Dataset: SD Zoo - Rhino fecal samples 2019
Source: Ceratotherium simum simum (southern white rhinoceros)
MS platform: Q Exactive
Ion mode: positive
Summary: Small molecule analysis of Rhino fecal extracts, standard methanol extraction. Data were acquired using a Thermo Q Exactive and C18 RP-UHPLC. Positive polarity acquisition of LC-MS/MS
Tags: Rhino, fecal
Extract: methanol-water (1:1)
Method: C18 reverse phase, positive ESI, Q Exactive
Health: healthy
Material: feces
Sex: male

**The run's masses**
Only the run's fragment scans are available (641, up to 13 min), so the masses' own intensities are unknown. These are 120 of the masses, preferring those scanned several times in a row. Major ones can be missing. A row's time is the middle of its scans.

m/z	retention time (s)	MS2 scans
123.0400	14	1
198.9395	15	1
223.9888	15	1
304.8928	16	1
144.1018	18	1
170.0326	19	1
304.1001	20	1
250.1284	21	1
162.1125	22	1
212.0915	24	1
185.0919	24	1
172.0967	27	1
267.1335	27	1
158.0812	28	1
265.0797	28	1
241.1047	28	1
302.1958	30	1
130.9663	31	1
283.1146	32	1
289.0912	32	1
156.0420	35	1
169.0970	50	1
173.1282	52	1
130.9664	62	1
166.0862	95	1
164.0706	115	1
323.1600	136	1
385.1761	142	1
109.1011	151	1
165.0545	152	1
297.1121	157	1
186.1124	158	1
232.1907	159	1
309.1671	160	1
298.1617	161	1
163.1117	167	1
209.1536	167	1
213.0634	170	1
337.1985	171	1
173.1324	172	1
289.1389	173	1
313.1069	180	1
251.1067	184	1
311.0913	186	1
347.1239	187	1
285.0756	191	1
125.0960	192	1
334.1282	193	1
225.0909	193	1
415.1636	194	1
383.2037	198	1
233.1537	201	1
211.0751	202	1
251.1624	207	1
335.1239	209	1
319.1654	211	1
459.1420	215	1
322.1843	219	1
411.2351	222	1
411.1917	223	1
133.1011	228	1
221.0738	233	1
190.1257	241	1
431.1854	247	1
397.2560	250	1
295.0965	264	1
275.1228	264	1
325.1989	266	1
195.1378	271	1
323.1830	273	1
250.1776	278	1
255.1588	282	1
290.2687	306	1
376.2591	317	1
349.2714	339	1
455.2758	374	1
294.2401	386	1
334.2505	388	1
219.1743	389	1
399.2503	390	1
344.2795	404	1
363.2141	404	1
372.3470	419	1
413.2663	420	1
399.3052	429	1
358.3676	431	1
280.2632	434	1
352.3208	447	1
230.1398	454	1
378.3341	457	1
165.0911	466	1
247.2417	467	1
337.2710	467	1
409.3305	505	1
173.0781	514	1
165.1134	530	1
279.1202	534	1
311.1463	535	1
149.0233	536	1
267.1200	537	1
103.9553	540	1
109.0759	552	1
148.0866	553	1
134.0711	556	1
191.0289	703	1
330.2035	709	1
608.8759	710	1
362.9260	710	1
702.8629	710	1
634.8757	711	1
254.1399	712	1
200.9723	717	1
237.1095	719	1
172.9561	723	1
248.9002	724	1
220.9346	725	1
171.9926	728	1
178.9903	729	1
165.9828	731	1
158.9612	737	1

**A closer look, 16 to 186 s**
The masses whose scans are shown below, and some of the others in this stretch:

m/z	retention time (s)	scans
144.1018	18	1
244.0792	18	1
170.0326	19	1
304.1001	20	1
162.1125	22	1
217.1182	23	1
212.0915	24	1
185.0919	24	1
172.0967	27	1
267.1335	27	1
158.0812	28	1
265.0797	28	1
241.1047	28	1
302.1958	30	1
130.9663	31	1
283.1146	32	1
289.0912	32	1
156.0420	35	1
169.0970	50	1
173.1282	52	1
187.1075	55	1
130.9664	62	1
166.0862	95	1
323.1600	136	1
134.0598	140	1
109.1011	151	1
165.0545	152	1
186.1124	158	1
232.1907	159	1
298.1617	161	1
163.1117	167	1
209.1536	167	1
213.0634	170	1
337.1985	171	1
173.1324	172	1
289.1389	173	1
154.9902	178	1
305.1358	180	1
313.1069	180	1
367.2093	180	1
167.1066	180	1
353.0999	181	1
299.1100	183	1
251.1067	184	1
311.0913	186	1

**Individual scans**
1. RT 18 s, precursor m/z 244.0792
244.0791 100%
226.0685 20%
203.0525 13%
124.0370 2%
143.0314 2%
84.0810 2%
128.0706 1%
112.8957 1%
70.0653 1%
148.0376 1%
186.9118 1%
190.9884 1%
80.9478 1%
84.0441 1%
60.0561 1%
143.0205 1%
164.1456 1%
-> C8H15NNaO6+; most likely C8H15NO6 as [M+Na]+. No structure assigned. Confidence 0.95. Likely class: Organooxygen compounds.
Assigned peaks:
m/z 244.0791 precursor
m/z 226.0685 C8H13NNaO5+
m/z 203.0525 C6H12NaO6+
m/z 143.0314 C4H8NaO4+
m/z 128.0706 C6H10NO2+
m/z 124.0370 C4H7NNaO2+
m/z 84.0810 C5H10N+
m/z 70.0653 C4H8N+
Chance of each structure for C8H15NO6 [M+Na]+:
15% N-Acetyl-D-Mannosamine, CC(=O)NC(C=O)C(O)C(O)C(O)CO
6% N-acetylglucosamine, CC(=O)NC1C(O)OC(CO)C(O)C1O
79% not listed

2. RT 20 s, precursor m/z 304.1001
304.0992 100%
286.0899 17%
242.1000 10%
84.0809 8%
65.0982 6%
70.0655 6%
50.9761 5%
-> C10H19NNaO8+; most likely C10H19NO8 as [M+Na]+. No structure assigned. This ion alone may not settle the call. Confidence 0.92.
Assigned peaks:
m/z 304.0992 precursor
m/z 286.0899 C10H17NNaO7+
m/z 242.1000 C9H17NNaO5+
m/z 84.0809 C5H10N+
m/z 70.0655 C4H8N+

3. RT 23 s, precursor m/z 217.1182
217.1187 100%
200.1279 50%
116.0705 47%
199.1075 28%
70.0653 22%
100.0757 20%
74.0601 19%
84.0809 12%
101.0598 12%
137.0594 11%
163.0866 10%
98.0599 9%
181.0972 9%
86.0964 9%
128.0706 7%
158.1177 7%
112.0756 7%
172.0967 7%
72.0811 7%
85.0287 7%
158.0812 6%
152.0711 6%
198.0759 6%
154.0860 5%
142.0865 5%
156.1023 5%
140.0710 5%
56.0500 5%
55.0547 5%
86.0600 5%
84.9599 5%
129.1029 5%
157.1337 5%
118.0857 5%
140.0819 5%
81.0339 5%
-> C9H17N2O4+; most likely C9H16N2O4 as [M+H]+. No structure assigned. Confidence 0.95. Likely class: Carboxylic acids and derivatives.
Assigned peaks:
m/z 217.1187 precursor
m/z 199.1075 C9H15N2O3+
m/z 181.0972 C9H13N2O2+
m/z 172.0967 C8H14NO3+
m/z 163.0866 C9H11N2O+
m/z 158.1177 C8H16NO2+
m/z 158.0812 C7H12NO3+
m/z 156.1023 C8H14NO2+
m/z 154.0860 C8H12NO2+
m/z 152.0711 C8H10NO2+
m/z 142.0865 C7H12NO2+
m/z 140.0710 C7H10NO2+
m/z 137.0594 C8H9O2+
m/z 129.1029 C6H13N2O+
m/z 128.0706 C6H10NO2+
m/z 118.0857 C5H12NO2+
m/z 116.0705 C5H10NO2+
m/z 112.0756 C6H10NO+
m/z 101.0598 C5H9O2+
m/z 100.0757 C5H10NO+
m/z 98.0599 C5H8NO+
m/z 86.0964 C5H12N+
m/z 86.0600 C4H8NO+
m/z 85.0287 C4H5O2+
m/z 84.0809 C5H10N+
m/z 81.0339 C5H5O+
m/z 74.0601 C3H8NO+
m/z 72.0811 C4H10N+
m/z 70.0653 C4H8N+
m/z 56.0500 C3H6N+
m/z 55.0547 C4H7+

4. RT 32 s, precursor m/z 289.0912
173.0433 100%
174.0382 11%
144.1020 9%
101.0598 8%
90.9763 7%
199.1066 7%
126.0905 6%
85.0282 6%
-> C11H14N4NaO4+; most likely C11H14N4O4 as [M+Na]+. No structure assigned. A better scan would help confirm this. Confidence 0.87.
Assigned peaks:
m/z 174.0382 C4H6N4O4+•
m/z 173.0433 C6H6N4NaO+
m/z 126.0905 C7H12NO+
m/z 101.0598 C5H9O2+
m/z 85.0282 C4H5O2+

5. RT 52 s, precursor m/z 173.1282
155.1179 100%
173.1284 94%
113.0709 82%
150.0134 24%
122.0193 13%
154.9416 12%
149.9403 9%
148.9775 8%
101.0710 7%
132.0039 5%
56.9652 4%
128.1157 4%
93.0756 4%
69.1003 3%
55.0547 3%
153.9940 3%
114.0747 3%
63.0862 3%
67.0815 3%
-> C8H17N2O2+; most likely C8H16N2O2 as [M+H]+. No structure assigned. Confidence 0.98.
Assigned peaks:
m/z 173.1284 precursor
m/z 155.1179 C8H15N2O+
m/z 113.0709 C5H9N2O+
m/z 101.0710 C4H9N2O+
Chance of each structure for C8H16N2O2 [M+H]+:
21% 1-(3-hydroxybutyl)-1,3-diazinan-2-one, CC(O)CCN1CCCNC1=O
79% not listed

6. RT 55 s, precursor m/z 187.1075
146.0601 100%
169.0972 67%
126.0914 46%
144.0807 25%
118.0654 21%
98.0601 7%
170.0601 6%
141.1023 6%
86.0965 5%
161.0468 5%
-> Tentative composition C8H15N2O3+.

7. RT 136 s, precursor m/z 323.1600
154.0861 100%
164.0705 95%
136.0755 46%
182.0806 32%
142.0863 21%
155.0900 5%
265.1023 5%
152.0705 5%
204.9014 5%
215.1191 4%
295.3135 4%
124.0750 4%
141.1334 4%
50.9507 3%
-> Ion formula C16H23N2O5+; adduct and structure open. Confidence 0.95.
Assigned peaks:
m/z 182.0806 C9H12NO3+
m/z 164.0705 C9H10NO2+
m/z 154.0861 C8H12NO2+
m/z 152.0705 C8H10NO2+
m/z 142.0863 C7H12NO2+
m/z 136.0755 C8H10NO+
m/z 124.0750 C7H10NO+

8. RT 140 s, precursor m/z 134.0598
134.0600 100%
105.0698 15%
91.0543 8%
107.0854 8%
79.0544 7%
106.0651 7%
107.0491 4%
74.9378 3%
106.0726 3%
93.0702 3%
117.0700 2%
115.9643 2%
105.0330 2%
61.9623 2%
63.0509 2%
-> C8H8NO+; most likely C8H7NO as [M+H]+. No structure assigned.

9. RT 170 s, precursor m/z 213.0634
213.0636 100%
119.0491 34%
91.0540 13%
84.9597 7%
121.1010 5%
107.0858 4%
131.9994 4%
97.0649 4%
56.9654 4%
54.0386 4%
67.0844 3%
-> Ion formula C10H10N2NaO2+; adduct and structure open. This ion alone may not settle the call. Confidence 0.91.
Assigned peaks:
m/z 213.0636 precursor
m/z 119.0491 C8H7O+
m/z 97.0649 C6H9O+
m/z 91.0540 C7H7+

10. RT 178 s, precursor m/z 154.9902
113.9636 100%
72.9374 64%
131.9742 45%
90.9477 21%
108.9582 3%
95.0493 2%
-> Reads as inorganic or metal-containing ion. Confidence 0.80.

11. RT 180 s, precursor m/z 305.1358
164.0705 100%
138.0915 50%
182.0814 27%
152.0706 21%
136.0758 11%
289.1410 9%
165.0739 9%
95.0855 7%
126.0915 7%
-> Tentative composition C15H22NaO5+. This ion alone may not settle the call. Some main peaks are unassigned, so the spectrum may be mixed.

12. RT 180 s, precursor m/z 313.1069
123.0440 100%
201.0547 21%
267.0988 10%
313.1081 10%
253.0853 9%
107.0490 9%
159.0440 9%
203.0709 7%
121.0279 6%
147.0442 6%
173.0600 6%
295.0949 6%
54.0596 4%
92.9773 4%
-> Ion formula C18H17O5+; adduct and structure open. A better scan would help confirm this. Confidence 0.97.
Assigned peaks:
m/z 313.1081 precursor
m/z 253.0853 C16H13O3+
m/z 203.0709 C12H11O3+
m/z 201.0547 C12H9O3+
m/z 173.0600 C11H9O2+
m/z 159.0440 C10H7O2+
m/z 147.0442 C9H7O2+
m/z 123.0440 C7H7O2+
m/z 121.0279 C7H5O2+
m/z 107.0490 C7H7O+

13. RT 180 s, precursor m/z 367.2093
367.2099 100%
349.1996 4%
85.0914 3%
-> Tentative composition C18H32NaO6+. A better scan would help confirm this.

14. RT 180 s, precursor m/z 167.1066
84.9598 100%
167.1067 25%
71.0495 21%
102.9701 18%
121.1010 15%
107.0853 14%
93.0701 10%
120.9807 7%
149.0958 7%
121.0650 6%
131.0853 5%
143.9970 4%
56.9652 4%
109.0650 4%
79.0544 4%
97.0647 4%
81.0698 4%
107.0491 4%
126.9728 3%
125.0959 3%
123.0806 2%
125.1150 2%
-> Ion formula C10H15O2+; adduct and structure open. Some main peaks are unassigned, so the spectrum may be mixed.

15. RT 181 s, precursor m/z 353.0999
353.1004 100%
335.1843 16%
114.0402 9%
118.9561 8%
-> Tentative composition C18H18NaO6+. This ion alone may not settle the call.

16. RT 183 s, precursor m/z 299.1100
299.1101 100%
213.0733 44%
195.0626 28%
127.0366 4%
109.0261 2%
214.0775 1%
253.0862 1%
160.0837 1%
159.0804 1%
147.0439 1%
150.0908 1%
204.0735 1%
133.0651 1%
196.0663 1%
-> [M+Na]+ of C12H20O7, probably 3R-[3R-(3R-Hydroxybutyryloxy)-butyryloxy)buteric acid, CC(O)CC(=O)OC(C)CC(=O)OC(C)CC(=O)O. Confidence 0.70.
Assigned peaks:
m/z 299.1101 precursor
m/z 213.0733 C8H14NaO5+
m/z 195.0626 C8H12NaO4+
m/z 127.0366 C4H8NaO3+
m/z 109.0261 C4H6NaO2+
Chance of each structure for C12H20O7 [M+Na]+:
70% 3R-[3R-(3R-Hydroxybutyryloxy)-butyryloxy)buteric acid, CC(O)CC(=O)OC(C)CC(=O)OC(C)CC(=O)O
30% not listed

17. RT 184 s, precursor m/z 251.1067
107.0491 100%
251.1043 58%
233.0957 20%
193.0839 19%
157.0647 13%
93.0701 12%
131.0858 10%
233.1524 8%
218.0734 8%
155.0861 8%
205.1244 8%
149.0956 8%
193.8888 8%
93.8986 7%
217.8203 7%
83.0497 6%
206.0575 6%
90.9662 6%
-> Tentative composition C17H15O2+. Confidence 0.65.
Assigned peaks:
m/z 251.1043 precursor
m/z 233.0957 C17H13O+
m/z 157.0647 C11H9O+
m/z 155.0861 C12H11+
m/z 131.0858 C10H11+
m/z 107.0491 C7H7O+
m/z 93.0701 C7H9+
m/z 83.0497 C5H7O+

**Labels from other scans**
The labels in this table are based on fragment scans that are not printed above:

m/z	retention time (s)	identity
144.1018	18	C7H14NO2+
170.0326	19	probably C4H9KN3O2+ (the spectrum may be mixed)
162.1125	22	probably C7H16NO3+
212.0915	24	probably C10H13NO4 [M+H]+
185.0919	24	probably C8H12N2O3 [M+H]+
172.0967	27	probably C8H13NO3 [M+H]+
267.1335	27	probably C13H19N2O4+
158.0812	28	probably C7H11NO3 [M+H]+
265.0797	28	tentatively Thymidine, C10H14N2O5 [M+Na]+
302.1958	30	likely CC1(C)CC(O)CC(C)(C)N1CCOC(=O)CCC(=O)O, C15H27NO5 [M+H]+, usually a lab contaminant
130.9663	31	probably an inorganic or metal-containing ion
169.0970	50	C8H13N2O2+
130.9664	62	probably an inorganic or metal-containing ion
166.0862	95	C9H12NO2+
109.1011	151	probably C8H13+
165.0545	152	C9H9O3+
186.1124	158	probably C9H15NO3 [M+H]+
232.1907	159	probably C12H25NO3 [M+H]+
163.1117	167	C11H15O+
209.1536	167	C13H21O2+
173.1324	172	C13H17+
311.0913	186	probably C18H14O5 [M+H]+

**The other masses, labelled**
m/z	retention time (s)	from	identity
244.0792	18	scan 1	probably C8H15NO6 [M+Na]+
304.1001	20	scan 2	probably C10H19NO8 [M+Na]+
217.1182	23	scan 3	probably C9H16N2O4 [M+H]+
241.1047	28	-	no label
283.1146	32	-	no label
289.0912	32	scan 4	probably C11H14N4O4 [M+Na]+
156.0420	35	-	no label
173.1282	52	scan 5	probably C8H16N2O2 [M+H]+
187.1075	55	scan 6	tentatively C8H15N2O3+
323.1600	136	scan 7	C16H23N2O5+
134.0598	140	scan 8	probably C8H7NO [M+H]+
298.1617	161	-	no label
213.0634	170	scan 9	probably C10H10N2NaO2+
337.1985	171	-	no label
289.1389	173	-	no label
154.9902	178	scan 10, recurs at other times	probably an inorganic or metal-containing ion (perhaps background, or a peak's tail)
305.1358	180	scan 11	tentatively C15H22NaO5+ (the spectrum may be mixed)
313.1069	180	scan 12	probably C18H17O5+
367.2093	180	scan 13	tentatively C18H32NaO6+
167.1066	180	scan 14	probably C10H15O2+ (the spectrum may be mixed)
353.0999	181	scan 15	tentatively C18H18NaO6+
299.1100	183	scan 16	likely 3R-[3R-(3R-Hydroxybutyryloxy)-butyryloxy)buteric acid, C12H20O7 [M+Na]+
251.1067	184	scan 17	tentatively C17H15O2+